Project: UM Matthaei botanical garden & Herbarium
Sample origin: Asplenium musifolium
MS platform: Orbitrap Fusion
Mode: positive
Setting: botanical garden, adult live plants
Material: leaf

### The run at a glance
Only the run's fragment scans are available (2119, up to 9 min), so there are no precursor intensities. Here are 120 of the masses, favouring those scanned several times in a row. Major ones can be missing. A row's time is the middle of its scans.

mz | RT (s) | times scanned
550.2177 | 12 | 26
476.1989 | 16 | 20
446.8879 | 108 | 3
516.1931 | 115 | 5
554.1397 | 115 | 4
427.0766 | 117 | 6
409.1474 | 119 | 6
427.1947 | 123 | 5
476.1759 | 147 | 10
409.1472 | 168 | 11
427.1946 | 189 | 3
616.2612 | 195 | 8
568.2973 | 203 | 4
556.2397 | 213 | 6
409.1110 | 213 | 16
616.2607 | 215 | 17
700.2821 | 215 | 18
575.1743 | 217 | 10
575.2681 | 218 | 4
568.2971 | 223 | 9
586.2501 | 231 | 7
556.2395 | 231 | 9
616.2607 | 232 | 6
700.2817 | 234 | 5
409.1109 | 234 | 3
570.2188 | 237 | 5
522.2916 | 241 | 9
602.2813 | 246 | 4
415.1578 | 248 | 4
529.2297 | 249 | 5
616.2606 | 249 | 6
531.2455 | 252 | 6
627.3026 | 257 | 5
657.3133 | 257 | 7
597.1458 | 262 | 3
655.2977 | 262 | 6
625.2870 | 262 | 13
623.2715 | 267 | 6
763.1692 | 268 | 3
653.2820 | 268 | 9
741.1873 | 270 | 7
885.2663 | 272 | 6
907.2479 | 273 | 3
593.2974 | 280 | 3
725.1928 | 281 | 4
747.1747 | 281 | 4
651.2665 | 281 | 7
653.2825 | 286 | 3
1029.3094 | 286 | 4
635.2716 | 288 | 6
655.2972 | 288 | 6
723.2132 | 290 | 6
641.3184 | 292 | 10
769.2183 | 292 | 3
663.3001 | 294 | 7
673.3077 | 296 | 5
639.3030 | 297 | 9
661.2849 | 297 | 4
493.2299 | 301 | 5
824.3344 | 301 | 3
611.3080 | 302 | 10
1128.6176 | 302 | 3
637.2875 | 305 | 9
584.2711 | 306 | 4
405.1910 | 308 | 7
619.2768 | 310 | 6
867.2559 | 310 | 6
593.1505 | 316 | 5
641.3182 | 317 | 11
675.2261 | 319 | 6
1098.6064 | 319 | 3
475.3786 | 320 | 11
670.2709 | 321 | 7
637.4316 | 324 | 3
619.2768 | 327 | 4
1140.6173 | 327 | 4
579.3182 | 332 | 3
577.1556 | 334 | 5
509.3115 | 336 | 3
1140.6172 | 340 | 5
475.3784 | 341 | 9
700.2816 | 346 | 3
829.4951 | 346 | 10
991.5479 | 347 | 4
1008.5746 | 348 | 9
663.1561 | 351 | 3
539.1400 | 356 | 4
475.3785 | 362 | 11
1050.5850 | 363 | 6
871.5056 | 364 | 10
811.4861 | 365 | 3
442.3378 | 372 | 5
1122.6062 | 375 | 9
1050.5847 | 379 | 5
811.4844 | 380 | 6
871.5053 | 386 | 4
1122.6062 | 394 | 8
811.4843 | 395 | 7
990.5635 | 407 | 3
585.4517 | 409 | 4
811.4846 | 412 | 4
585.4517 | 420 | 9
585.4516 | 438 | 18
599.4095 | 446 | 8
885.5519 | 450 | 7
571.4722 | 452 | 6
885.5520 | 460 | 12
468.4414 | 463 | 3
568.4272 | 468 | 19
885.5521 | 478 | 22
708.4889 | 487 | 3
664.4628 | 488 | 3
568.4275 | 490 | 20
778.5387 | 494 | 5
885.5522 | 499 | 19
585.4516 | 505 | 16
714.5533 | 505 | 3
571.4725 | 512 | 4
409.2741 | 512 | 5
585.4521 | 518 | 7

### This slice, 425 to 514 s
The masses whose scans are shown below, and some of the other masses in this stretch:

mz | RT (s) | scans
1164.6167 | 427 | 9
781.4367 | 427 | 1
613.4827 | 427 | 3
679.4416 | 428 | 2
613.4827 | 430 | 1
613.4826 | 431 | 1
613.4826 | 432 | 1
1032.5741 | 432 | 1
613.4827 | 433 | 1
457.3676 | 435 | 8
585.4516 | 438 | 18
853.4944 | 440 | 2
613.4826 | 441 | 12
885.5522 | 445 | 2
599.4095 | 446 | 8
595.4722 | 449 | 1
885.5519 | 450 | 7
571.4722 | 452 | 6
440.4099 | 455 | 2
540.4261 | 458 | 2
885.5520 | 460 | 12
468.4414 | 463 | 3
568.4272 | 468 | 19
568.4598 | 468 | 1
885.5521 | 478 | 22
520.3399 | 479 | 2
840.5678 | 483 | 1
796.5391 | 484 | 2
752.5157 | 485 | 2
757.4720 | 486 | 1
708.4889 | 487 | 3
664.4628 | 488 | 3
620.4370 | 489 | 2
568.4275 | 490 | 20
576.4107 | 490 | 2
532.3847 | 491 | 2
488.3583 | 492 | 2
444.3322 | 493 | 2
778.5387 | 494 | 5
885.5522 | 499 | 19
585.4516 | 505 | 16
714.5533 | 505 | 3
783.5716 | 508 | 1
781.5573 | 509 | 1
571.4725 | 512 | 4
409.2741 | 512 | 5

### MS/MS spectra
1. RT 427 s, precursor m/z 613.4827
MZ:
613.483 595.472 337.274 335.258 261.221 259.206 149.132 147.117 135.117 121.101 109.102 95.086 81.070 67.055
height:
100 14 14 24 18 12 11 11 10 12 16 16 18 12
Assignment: Ion C39H65O5+, likely [M+H]+ of C39H64O5; structure open. (p = 0.98).
Fragment ions: 67.055 C5H7+; 81.070 C6H9+; 95.086 C7H11+; 109.102 C8H13+; 121.101 C9H13+; 135.117 C10H15+; 147.117 C11H15+; 149.132 C11H17+; 259.206 C18H27O+; 261.221 C18H29O+; 335.258 C21H35O3+; 337.274 C21H37O3+; 595.472 C39H63O4+ (loss of H2O); 613.483 C39H65O5+ (precursor)

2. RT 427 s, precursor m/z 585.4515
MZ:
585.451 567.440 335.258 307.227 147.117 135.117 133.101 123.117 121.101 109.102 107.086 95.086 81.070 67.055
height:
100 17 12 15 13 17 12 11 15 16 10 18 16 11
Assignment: Composition C37H61O5+; not identified further. (p = 0.96).
Fragment ions: 67.055 C5H7+; 81.070 C6H9+; 95.086 C7H11+; 107.086 C8H11+; 109.102 C8H13+; 121.101 C9H13+; 123.117 C9H15+; 133.101 C10H13+; 135.117 C10H15+; 147.117 C11H15+; 307.227 C19H31O3+; 335.258 C21H35O3+; 567.440 C37H59O4+ (loss of H2O); 585.451 C37H61O5+ (precursor)

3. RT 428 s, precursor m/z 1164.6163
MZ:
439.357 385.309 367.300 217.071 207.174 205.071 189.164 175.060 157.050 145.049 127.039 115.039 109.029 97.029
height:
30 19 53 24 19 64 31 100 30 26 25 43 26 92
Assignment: Ion C56H94NO24+, likely [M+NH4]+ of C56H90O24; structure open. (p = 0.96).
Fragment ions: 97.029 C5H5O2+; 109.029 C6H5O2+; 115.039 C5H7O3+; 127.039 C6H7O3+; 145.049 C6H9O4+; 157.050 C7H9O4+; 175.060 C7H11O5+; 189.164 C14H21+; 205.071 C8H13O6+; 207.174 C14H23O+; 217.071 C9H13O6+; 367.300 C26H39O+; 439.357 C30H47O2+

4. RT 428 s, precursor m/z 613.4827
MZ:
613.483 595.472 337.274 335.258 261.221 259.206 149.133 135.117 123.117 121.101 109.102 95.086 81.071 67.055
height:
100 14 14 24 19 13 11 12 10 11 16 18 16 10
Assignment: Composition C39H65O5+; not identified further. (p = 1.00). Class: Glycerolipids.
Fragment ions: 67.055 C5H7+; 81.071 C6H9+; 95.086 C7H11+; 109.102 C8H13+; 121.101 C9H13+; 123.117 C9H15+; 135.117 C10H15+; 149.133 C11H17+; 259.206 C18H27O+; 261.221 C18H29O+; 335.258 C21H35O3+; 337.274 C21H37O3+; 595.472 C39H63O4+ (loss of H2O); 613.483 C39H65O5+ (precursor)

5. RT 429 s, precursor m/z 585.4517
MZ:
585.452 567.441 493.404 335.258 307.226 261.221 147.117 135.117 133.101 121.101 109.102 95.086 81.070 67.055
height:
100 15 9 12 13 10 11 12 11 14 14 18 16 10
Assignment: Ion formula probably C37H61O5+.
Fragment ions: 67.055 C5H7+; 81.070 C6H9+; 95.086 C7H11+; 109.102 C8H13+; 121.101 C9H13+; 133.101 C10H13+; 135.117 C10H15+; 147.117 C11H15+; 261.221 C18H29O+; 307.226 C19H31O3+; 335.258 C21H35O3+; 493.404 C34H53O2+ (loss of C3H8O3); 567.441 C37H59O4+ (loss of H2O); 585.452 C37H61O5+ (precursor)

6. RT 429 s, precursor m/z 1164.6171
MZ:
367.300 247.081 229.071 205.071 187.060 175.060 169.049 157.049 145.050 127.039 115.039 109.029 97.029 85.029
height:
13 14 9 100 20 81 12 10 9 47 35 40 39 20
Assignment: Ion C56H94NO24+, likely [M+NH4]+ of C56H90O24; structure open. (p = 0.92).
Fragment ions: 85.029 C4H5O2+; 97.029 C5H5O2+; 109.029 C6H5O2+; 115.039 C5H7O3+; 127.039 C6H7O3+; 145.050 C6H9O4+; 157.049 C7H9O4+; 169.049 C8H9O4+; 175.060 C7H11O5+; 187.060 C8H11O5+; 205.071 C8H13O6+; 229.071 C10H13O6+; 247.081 C10H15O7+; 367.300 C26H39O+

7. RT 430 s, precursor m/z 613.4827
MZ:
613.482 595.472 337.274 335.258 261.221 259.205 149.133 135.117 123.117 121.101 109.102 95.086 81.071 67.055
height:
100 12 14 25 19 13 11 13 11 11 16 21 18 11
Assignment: Composition C39H65O5+; not identified further. (p = 1.00).
Fragment ions: 67.055 C5H7+; 81.071 C6H9+; 95.086 C7H11+; 109.102 C8H13+; 121.101 C9H13+; 123.117 C9H15+; 135.117 C10H15+; 149.133 C11H17+; 259.205 C18H27O+; 261.221 C18H29O+; 335.258 C21H35O3+; 337.274 C21H37O3+; 595.472 C39H63O4+ (loss of H2O); 613.482 C39H65O5+ (precursor)

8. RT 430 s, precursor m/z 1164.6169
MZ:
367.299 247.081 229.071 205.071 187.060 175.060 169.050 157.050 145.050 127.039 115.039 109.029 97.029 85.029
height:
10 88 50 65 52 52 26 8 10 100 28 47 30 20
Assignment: Ion C56H94NO24+, likely [M+NH4]+ of C56H90O24; structure open. (p = 0.99).
Fragment ions: 85.029 C4H5O2+; 97.029 C5H5O2+; 109.029 C6H5O2+; 115.039 C5H7O3+; 127.039 C6H7O3+; 145.050 C6H9O4+; 157.050 C7H9O4+; 169.050 C8H9O4+; 175.060 C7H11O5+; 187.060 C8H11O5+; 205.071 C8H13O6+; 229.071 C10H13O6+; 247.081 C10H15O7+; 367.299 C26H39O+

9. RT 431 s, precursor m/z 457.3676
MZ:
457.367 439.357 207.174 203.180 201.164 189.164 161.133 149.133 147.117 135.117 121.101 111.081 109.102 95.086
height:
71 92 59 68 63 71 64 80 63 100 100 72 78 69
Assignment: Composition C30H49O3+; not identified further. (p = 1.00).
Fragment ions: 95.086 C7H11+; 109.102 C8H13+; 111.081 C7H11O+; 121.101 C9H13+; 135.117 C10H15+; 147.117 C11H15+; 149.133 C11H17+; 161.133 C12H17+; 189.164 C14H21+; 201.164 C15H21+; 203.180 C15H23+; 207.174 C14H23O+; 439.357 C30H47O2+ (loss of H2O); 457.367 C30H49O3+ (precursor)

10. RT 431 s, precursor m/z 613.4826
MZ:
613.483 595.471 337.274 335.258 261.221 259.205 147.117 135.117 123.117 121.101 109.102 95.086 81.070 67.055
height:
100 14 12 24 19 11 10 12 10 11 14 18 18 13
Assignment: Ion C39H65O5+, likely [M+H]+ of C39H64O5; structure open. (p = 0.98).
Fragment ions: 67.055 C5H7+; 81.070 C6H9+; 95.086 C7H11+; 109.102 C8H13+; 121.101 C9H13+; 123.117 C9H15+; 135.117 C10H15+; 147.117 C11H15+; 259.205 C18H27O+; 261.221 C18H29O+; 335.258 C21H35O3+; 337.274 C21H37O3+; 613.483 C39H65O5+ (precursor)

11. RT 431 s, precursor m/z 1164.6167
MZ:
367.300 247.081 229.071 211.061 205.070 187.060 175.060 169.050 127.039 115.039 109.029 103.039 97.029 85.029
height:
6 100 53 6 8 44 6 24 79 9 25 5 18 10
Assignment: Ion C56H94NO24+, likely [M+NH4]+ of C56H90O24; structure open. (p = 0.99).
Fragment ions: 85.029 C4H5O2+; 97.029 C5H5O2+; 103.039 C4H7O3+; 109.029 C6H5O2+; 115.039 C5H7O3+; 127.039 C6H7O3+; 169.050 C8H9O4+; 175.060 C7H11O5+; 187.060 C8H11O5+; 205.070 C8H13O6+; 211.061 C10H11O5+; 229.071 C10H13O6+; 247.081 C10H15O7+; 367.300 C26H39O+

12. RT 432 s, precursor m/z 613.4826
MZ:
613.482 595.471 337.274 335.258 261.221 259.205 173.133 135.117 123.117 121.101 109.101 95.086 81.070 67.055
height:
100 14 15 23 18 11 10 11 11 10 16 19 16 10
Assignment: Composition C39H65O5+; not identified further. (p = 1.00).
Fragment ions: 67.055 C5H7+; 81.070 C6H9+; 95.086 C7H11+; 109.101 C8H13+; 121.101 C9H13+; 123.117 C9H15+; 135.117 C10H15+; 173.133 C13H17+; 259.205 C18H27O+; 261.221 C18H29O+; 335.258 C21H35O3+; 337.274 C21H37O3+; 595.471 C39H63O4+ (loss of H2O); 613.482 C39H65O5+ (precursor)

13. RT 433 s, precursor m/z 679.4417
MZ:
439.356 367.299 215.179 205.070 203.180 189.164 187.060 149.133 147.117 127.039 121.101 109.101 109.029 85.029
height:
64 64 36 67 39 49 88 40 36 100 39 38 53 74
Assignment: Composition C38H63O10+; not identified further. (p = 0.99).
Fragment ions: 85.029 C4H5O2+; 109.029 C6H5O2+; 109.101 C8H13+; 121.101 C9H13+; 127.039 C6H7O3+; 147.117 C11H15+; 149.133 C11H17+; 187.060 C8H11O5+; 189.164 C14H21+; 203.180 C15H23+; 205.070 C8H13O6+; 215.179 C16H23+; 367.299 C26H39O+; 439.356 C30H47O2+

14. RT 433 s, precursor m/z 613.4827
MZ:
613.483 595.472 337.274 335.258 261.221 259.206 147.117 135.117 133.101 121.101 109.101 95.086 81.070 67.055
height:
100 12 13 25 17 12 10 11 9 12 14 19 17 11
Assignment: Composition C39H65O5+; not identified further. (p = 1.00). Class: Glycerolipids.
Fragment ions: 67.055 C5H7+; 81.070 C6H9+; 95.086 C7H11+; 109.101 C8H13+; 121.101 C9H13+; 133.101 C10H13+; 135.117 C10H15+; 147.117 C11H15+; 259.206 C18H27O+; 261.221 C18H29O+; 335.258 C21H35O3+; 337.274 C21H37O3+; 595.472 C39H63O4+ (loss of H2O); 613.483 C39H65O5+ (precursor)

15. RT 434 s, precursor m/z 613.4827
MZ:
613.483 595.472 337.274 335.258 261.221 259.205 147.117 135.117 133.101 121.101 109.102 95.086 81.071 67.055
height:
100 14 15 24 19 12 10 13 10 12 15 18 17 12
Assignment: Composition C39H65O5+; not identified further. (p = 1.00).
Fragment ions: 67.055 C5H7+; 81.071 C6H9+; 95.086 C7H11+; 109.102 C8H13+; 121.101 C9H13+; 133.101 C10H13+; 135.117 C10H15+; 147.117 C11H15+; 259.205 C18H27O+; 261.221 C18H29O+; 335.258 C21H35O3+; 337.274 C21H37O3+; 595.472 C39H63O4+ (loss of H2O); 613.483 C39H65O5+ (precursor)

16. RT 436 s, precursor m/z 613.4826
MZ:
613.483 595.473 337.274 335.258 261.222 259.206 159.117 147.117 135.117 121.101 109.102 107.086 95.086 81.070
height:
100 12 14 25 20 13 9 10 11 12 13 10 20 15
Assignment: Composition C39H65O5+; not identified further. (p = 1.00).
Fragment ions: 81.070 C6H9+; 95.086 C7H11+; 107.086 C8H11+; 109.102 C8H13+; 121.101 C9H13+; 135.117 C10H15+; 147.117 C11H15+; 159.117 C12H15+; 259.206 C18H27O+; 261.222 C18H29O+; 335.258 C21H35O3+; 337.274 C21H37O3+; 595.473 C39H63O4+ (loss of H2O); 613.483 C39H65O5+ (precursor)

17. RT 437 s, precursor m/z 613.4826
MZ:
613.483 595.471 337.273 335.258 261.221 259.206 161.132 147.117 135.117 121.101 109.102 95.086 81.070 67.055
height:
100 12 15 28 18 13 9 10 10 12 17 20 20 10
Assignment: Ion C39H65O5+, likely [M+H]+ of C39H64O5; structure open. (p = 0.98). Class: Glycerolipids.
Fragment ions: 67.055 C5H7+; 81.070 C6H9+; 95.086 C7H11+; 109.102 C8H13+; 121.101 C9H13+; 135.117 C10H15+; 147.117 C11H15+; 161.132 C12H17+; 259.206 C18H27O+; 261.221 C18H29O+; 335.258 C21H35O3+; 337.273 C21H37O3+; 595.471 C39H63O4+ (loss of H2O); 613.483 C39H65O5+ (precursor)

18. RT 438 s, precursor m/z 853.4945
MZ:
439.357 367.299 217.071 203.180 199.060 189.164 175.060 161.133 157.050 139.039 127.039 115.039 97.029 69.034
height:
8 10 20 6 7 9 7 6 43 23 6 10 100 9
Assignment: Composition C45H73O15+; not identified further. (p = 0.99). Class: Steroids and steroid derivatives.
Fragment ions: 69.034 C4H5O+; 97.029 C5H5O2+; 115.039 C5H7O3+; 127.039 C6H7O3+; 139.039 C7H7O3+; 157.050 C7H9O4+; 161.133 C12H17+; 175.060 C7H11O5+; 189.164 C14H21+; 199.060 C9H11O5+; 203.180 C15H23+; 217.071 C9H13O6+; 439.357 C30H47O2+

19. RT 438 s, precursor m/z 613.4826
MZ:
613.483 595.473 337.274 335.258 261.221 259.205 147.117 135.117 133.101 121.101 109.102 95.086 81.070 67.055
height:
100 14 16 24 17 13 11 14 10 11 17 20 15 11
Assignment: Composition C39H65O5+; not identified further. (p = 1.00). Class: Glycerolipids.
Fragment ions: 67.055 C5H7+; 81.070 C6H9+; 95.086 C7H11+; 109.102 C8H13+; 121.101 C9H13+; 133.101 C10H13+; 135.117 C10H15+; 147.117 C11H15+; 259.205 C18H27O+; 261.221 C18H29O+; 335.258 C21H35O3+; 337.274 C21H37O3+; 595.473 C39H63O4+ (loss of H2O); 613.483 C39H65O5+ (precursor)

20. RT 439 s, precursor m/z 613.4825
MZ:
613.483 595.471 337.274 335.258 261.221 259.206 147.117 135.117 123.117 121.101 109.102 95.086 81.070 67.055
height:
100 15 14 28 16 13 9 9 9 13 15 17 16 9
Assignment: Composition C39H65O5+; not identified further. (p = 1.00).
Fragment ions: 67.055 C5H7+; 81.070 C6H9+; 95.086 C7H11+; 109.102 C8H13+; 121.101 C9H13+; 123.117 C9H15+; 135.117 C10H15+; 147.117 C11H15+; 259.206 C18H27O+; 261.221 C18H29O+; 335.258 C21H35O3+; 337.274 C21H37O3+; 595.471 C39H63O4+ (loss of H2O); 613.483 C39H65O5+ (precursor)

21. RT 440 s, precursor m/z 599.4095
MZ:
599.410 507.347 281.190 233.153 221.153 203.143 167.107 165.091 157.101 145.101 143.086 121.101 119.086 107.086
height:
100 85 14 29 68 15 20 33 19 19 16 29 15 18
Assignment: Composition C40H55O4+; not identified further. (p = 0.99). Class: Prenol lipids.
Fragment ions: 107.086 C8H11+; 119.086 C9H11+; 121.101 C9H13+; 143.086 C11H11+; 145.101 C11H13+; 157.101 C12H13+; 165.091 C10H13O2+; 167.107 C10H15O2+; 203.143 C14H19O+; 221.153 C14H21O2+; 233.153 C15H21O2+; 281.190 C20H25O+; 507.347 C33H47O4+ (loss of C7H8); 599.410 C40H55O4+ (precursor)

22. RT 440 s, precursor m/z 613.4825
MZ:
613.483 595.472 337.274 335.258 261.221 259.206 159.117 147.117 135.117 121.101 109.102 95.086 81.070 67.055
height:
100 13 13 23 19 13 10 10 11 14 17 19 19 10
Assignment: Ion C39H65O5+, likely [M+H]+ of C39H64O5; structure open. (p = 0.98).
Fragment ions: 67.055 C5H7+; 81.070 C6H9+; 95.086 C7H11+; 109.102 C8H13+; 121.101 C9H13+; 135.117 C10H15+; 147.117 C11H15+; 159.117 C12H15+; 259.206 C18H27O+; 261.221 C18H29O+; 335.258 C21H35O3+; 337.274 C21H37O3+; 595.472 C39H63O4+ (loss of H2O); 613.483 C39H65O5+ (precursor)

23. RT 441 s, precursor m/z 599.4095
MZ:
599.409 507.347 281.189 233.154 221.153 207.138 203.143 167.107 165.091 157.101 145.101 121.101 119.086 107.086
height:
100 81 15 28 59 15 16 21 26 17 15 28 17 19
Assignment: Composition C40H55O4+; not identified further. (p = 0.95).
Fragment ions: 107.086 C8H11+; 119.086 C9H11+; 121.101 C9H13+; 145.101 C11H13+; 157.101 C12H13+; 165.091 C10H13O2+; 167.107 C10H15O2+; 203.143 C14H19O+; 207.138 C13H19O2+; 221.153 C14H21O2+; 233.154 C15H21O2+; 281.189 C20H25O+; 507.347 C33H47O4+ (loss of C7H8); 599.409 C40H55O4+ (precursor)

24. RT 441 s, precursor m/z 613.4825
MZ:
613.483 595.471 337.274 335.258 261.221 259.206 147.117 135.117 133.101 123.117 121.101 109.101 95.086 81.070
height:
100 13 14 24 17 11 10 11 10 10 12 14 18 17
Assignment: Ion C39H65O5+, likely [M+H]+ of C39H64O5; structure open. (p = 0.98).
Fragment ions: 81.070 C6H9+; 95.086 C7H11+; 109.101 C8H13+; 121.101 C9H13+; 123.117 C9H15+; 133.101 C10H13+; 135.117 C10H15+; 147.117 C11H15+; 259.206 C18H27O+; 261.221 C18H29O+; 335.258 C21H35O3+; 337.274 C21H37O3+; 595.471 C39H63O4+ (loss of H2O); 613.483 C39H65O5+ (precursor)

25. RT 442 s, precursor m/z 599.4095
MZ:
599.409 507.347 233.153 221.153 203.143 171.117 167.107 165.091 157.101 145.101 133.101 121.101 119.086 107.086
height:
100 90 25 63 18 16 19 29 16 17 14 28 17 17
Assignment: Composition C40H55O4+; not identified further. (p = 0.99). Class: Prenol lipids.
Fragment ions: 107.086 C8H11+; 119.086 C9H11+; 121.101 C9H13+; 133.101 C10H13+; 145.101 C11H13+; 157.101 C12H13+; 165.091 C10H13O2+; 167.107 C10H15O2+; 171.117 C13H15+; 203.143 C14H19O+; 221.153 C14H21O2+; 233.153 C15H21O2+; 507.347 C33H47O4+ (loss of C7H8); 599.409 C40H55O4+ (precursor)

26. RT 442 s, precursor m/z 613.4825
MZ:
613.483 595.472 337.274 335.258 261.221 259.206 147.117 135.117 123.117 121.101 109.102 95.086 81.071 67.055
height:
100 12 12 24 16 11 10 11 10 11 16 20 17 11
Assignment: Ion C39H65O5+, likely [M+H]+ of C39H64O5; structure open. (p = 0.98).
Fragment ions: 67.055 C5H7+; 81.071 C6H9+; 95.086 C7H11+; 109.102 C8H13+; 121.101 C9H13+; 123.117 C9H15+; 135.117 C10H15+; 147.117 C11H15+; 259.206 C18H27O+; 261.221 C18H29O+; 335.258 C21H35O3+; 337.274 C21H37O3+; 595.472 C39H63O4+ (loss of H2O); 613.483 C39H65O5+ (precursor)

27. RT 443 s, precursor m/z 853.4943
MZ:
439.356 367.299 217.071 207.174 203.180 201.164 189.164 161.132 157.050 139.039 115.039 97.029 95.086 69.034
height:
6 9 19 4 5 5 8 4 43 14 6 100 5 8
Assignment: Composition C45H73O15+; not identified further. (p = 0.99). Class: Steroids and steroid derivatives.
Fragment ions: 69.034 C4H5O+; 95.086 C7H11+; 97.029 C5H5O2+; 115.039 C5H7O3+; 139.039 C7H7O3+; 157.050 C7H9O4+; 161.132 C12H17+; 189.164 C14H21+; 201.164 C15H21+; 203.180 C15H23+; 207.174 C14H23O+; 217.071 C9H13O6+; 367.299 C26H39O+

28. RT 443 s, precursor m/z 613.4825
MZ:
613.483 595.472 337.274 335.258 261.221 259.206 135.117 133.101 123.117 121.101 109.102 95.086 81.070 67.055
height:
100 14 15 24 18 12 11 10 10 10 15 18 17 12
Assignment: Composition C39H65O5+; not identified further. (p = 1.00). Class: Glycerolipids.
Fragment ions: 67.055 C5H7+; 81.070 C6H9+; 95.086 C7H11+; 109.102 C8H13+; 121.101 C9H13+; 123.117 C9H15+; 133.101 C10H13+; 135.117 C10H15+; 259.206 C18H27O+; 261.221 C18H29O+; 335.258 C21H35O3+; 337.274 C21H37O3+; 595.472 C39H63O4+ (loss of H2O); 613.483 C39H65O5+ (precursor)

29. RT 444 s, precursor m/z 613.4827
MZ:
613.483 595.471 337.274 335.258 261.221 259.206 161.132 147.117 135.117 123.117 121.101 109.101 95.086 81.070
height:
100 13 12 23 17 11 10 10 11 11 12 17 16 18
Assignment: Ion C39H65O5+, likely [M+H]+ of C39H64O5; structure open. (p = 0.98).
Fragment ions: 81.070 C6H9+; 95.086 C7H11+; 109.101 C8H13+; 121.101 C9H13+; 123.117 C9H15+; 135.117 C10H15+; 147.117 C11H15+; 161.132 C12H17+; 259.206 C18H27O+; 261.221 C18H29O+; 335.258 C21H35O3+; 337.274 C21H37O3+; 595.471 C39H63O4+ (loss of H2O); 613.483 C39H65O5+ (precursor)

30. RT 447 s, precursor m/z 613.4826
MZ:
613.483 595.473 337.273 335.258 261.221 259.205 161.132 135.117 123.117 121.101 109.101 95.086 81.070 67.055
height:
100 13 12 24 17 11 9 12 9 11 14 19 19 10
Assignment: Ion C39H65O5+, likely [M+H]+ of C39H64O5; structure open. (p = 0.98).
Fragment ions: 67.055 C5H7+; 81.070 C6H9+; 95.086 C7H11+; 109.101 C8H13+; 121.101 C9H13+; 123.117 C9H15+; 135.117 C10H15+; 161.132 C12H17+; 259.205 C18H27O+; 261.221 C18H29O+; 335.258 C21H35O3+; 337.273 C21H37O3+; 595.473 C39H63O4+ (loss of H2O); 613.483 C39H65O5+ (precursor)

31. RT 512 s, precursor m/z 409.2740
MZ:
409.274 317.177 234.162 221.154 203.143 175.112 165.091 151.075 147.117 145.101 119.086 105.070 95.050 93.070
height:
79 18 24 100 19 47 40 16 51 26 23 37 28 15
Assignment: Composition C27H37O3+; not identified further. (p = 0.93).
Fragment ions: 93.070 C7H9+; 95.050 C6H7O+; 105.070 C8H9+; 119.086 C9H11+; 145.101 C11H13+; 147.117 C11H15+; 151.075 C9H11O2+; 165.091 C10H13O2+; 175.112 C12H15O+; 203.143 C14H19O+; 221.154 C14H21O2+; 234.162 C15H22O2+•; 409.274 C27H37O3+ (precursor)

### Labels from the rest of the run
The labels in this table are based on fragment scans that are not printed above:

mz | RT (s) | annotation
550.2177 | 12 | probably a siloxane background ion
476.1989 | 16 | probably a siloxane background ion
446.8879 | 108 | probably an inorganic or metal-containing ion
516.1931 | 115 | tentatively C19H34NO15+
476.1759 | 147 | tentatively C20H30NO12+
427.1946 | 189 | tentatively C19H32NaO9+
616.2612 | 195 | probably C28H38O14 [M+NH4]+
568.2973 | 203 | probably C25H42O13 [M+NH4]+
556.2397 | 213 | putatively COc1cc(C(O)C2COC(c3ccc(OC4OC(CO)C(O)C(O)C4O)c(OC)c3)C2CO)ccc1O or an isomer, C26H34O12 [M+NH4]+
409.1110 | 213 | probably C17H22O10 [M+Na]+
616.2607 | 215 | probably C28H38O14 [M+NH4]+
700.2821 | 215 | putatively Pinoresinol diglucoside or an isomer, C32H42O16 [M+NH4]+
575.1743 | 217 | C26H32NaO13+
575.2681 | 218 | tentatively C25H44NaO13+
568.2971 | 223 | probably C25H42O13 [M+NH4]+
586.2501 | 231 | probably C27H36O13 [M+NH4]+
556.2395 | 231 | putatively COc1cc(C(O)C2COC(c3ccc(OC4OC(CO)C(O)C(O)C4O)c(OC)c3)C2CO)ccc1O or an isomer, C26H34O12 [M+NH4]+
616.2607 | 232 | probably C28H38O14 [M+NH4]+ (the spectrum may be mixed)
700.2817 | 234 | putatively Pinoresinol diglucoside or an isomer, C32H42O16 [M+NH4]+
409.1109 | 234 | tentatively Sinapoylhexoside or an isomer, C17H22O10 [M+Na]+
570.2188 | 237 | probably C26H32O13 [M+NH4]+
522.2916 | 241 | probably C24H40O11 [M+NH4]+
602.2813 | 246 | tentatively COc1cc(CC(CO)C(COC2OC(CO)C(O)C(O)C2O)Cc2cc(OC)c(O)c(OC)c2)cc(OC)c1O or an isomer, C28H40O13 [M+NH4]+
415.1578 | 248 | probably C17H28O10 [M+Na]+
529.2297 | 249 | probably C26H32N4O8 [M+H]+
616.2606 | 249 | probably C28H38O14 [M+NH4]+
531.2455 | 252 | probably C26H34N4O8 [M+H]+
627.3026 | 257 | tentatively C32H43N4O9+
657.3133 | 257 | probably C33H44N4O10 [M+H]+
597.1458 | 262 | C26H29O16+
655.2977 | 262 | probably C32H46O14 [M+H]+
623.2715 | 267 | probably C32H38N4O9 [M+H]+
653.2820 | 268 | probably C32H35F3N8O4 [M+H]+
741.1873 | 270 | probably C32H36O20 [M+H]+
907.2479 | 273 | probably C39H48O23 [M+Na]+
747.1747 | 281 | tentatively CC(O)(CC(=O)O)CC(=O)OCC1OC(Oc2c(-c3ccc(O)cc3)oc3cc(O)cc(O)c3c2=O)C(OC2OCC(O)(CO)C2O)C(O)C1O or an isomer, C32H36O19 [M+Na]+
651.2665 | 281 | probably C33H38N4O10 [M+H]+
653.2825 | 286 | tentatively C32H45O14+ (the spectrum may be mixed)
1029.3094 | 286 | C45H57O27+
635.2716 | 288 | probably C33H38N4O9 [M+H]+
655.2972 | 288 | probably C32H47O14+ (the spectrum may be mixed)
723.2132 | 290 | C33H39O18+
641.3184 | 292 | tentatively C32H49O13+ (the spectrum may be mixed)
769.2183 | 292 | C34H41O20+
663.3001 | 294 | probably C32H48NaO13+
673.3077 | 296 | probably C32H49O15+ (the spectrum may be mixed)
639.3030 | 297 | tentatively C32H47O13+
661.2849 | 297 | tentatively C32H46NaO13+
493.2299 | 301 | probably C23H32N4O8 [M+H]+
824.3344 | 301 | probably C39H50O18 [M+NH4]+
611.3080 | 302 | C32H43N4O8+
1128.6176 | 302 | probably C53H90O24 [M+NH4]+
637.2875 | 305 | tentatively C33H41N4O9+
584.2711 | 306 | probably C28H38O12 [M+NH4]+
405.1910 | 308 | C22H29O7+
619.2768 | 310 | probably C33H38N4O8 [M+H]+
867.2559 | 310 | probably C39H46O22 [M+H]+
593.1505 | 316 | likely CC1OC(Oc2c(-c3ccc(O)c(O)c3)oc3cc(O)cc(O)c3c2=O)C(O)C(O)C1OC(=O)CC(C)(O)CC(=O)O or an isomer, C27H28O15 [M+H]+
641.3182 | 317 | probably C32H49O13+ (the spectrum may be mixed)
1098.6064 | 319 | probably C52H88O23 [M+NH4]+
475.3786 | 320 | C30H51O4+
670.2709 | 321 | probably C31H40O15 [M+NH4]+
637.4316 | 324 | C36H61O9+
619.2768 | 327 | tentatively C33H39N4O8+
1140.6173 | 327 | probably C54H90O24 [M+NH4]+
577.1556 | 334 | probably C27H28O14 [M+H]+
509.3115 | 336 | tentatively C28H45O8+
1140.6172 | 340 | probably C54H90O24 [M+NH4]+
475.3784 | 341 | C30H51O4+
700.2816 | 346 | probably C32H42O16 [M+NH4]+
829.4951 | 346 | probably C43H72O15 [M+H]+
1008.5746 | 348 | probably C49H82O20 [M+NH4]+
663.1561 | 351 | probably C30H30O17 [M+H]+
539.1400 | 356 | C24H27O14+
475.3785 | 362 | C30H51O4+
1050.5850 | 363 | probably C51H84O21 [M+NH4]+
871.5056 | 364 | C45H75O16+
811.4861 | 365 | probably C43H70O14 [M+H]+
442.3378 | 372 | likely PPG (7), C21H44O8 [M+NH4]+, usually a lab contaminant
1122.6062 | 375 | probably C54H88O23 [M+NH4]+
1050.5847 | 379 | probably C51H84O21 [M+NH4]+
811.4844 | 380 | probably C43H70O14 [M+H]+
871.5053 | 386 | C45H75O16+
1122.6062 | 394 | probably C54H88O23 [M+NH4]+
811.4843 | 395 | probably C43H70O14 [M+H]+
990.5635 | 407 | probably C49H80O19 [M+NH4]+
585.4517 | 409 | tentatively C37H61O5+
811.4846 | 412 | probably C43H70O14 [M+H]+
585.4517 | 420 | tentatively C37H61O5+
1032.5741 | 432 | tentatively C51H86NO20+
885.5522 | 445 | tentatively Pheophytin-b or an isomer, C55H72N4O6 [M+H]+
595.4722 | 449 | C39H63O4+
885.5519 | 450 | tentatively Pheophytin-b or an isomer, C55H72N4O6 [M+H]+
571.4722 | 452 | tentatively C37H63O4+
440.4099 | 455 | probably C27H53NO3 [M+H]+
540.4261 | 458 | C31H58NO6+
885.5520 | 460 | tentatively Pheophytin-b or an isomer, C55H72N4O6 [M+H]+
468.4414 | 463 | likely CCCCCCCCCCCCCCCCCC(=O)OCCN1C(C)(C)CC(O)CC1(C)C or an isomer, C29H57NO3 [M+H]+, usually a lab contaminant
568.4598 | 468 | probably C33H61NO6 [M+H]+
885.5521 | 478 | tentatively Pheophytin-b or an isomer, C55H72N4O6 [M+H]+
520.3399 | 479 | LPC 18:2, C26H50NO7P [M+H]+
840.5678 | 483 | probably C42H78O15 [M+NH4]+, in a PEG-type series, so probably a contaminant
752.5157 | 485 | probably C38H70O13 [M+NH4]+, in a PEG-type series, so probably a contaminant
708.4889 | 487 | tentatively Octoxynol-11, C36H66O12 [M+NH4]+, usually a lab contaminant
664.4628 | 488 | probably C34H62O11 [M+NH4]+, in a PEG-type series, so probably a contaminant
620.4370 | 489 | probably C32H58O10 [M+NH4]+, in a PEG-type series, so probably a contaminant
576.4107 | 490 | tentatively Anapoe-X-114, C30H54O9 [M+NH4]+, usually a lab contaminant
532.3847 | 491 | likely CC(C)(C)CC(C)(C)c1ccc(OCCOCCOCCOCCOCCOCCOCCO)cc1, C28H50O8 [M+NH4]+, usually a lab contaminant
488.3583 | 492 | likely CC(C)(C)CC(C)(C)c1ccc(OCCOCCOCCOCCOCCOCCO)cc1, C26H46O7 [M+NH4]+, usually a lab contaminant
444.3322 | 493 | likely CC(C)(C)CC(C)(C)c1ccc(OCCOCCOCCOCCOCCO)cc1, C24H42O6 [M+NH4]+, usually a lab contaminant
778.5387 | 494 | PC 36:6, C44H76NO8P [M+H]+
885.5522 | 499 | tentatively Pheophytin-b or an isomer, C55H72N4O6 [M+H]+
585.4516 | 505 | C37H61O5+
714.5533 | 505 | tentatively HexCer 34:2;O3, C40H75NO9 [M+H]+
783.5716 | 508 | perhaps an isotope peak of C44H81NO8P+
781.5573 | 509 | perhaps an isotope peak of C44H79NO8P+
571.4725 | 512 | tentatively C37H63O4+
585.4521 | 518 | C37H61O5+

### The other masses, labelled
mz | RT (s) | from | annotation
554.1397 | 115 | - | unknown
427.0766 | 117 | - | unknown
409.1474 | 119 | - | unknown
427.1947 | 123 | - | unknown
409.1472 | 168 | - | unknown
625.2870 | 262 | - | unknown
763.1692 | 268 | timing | probably [M+Na]+ of the molecule that gives 741.1873 (C32H36O20)
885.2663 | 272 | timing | probably [M+H]+ of the molecule that gives 907.2479 (C39H48O23)
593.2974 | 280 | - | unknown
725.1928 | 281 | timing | probably [M+H]+ of the molecule that gives 747.1747 (C32H36O19)
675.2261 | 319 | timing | probably [M+Na]+ of the molecule that gives 670.2709 (C31H40O15)
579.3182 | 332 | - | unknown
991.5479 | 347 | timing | probably [M+H]+ of the molecule that gives 1008.5746 (C49H82O20)
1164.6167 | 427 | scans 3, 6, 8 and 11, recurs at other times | probably C56H90O24 [M+NH4]+ (perhaps background, or a peak's tail)
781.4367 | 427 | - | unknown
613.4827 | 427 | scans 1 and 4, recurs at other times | probably C39H64O5 [M+H]+ (perhaps background, or a peak's tail)
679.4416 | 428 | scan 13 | C38H63O10+
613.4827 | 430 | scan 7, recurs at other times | C39H65O5+ (perhaps background, or a peak's tail)
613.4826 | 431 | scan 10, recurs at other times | probably C39H64O5 [M+H]+ (perhaps background, or a peak's tail)
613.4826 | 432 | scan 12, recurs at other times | C39H65O5+ (perhaps background, or a peak's tail)
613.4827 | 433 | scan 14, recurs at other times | C39H65O5+ (perhaps background, or a peak's tail)
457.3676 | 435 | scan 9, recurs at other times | C30H49O3+ (perhaps background, or a peak's tail)
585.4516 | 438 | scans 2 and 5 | C37H61O5+
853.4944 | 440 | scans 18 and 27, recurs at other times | C45H73O15+ (perhaps background, or a peak's tail)
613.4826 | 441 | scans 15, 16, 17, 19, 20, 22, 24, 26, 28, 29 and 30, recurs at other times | probably C39H64O5 [M+H]+ (perhaps background, or a peak's tail)
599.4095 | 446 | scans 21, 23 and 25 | C40H55O4+
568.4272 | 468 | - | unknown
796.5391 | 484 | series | probably a PEG-type polymer or detergent, in a series with steps of C2H4O
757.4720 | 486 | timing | probably [M+Na]+ of the molecule that gives 752.5157 (C38H70O13), in a PEG-type series, so probably a contaminant
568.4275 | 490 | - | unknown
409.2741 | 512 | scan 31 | C27H37O3+

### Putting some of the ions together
- At 270 s, 2 masses probably come from one molecule, C32H36O20: 741.1873 [M+H]+ and 763.1692 [M+Na]+.
- At 273 s, 2 masses probably come from one molecule, C39H48O23: 907.2479 [M+Na]+ and 885.2663 [M+H]+.
- At 281 s, 2 masses probably come from one molecule, tentatively CC(O)(CC(=O)O)CC(=O)OCC1OC(Oc2c(-c3ccc(O)cc3)oc3cc(O)cc(O)c3c2=O)C(OC2OCC(O)(CO)C2O)C(O)C1O or an isomer (C32H36O19): 747.1747 [M+Na]+ and 725.1928 [M+H]+.
- At 321 s, 2 masses probably come from one molecule, C31H40O15: 670.2709 [M+NH4]+ and 675.2261 [M+Na]+.
- At 348 s, 2 masses probably come from one molecule, C49H82O20: 1008.5746 [M+NH4]+ and 991.5479 [M+H]+.
- At 485 s, 2 masses probably come from one molecule, C38H70O13, in a PEG-type series, so probably a contaminant: 752.5157 [M+NH4]+ and 757.4720 [M+Na]+.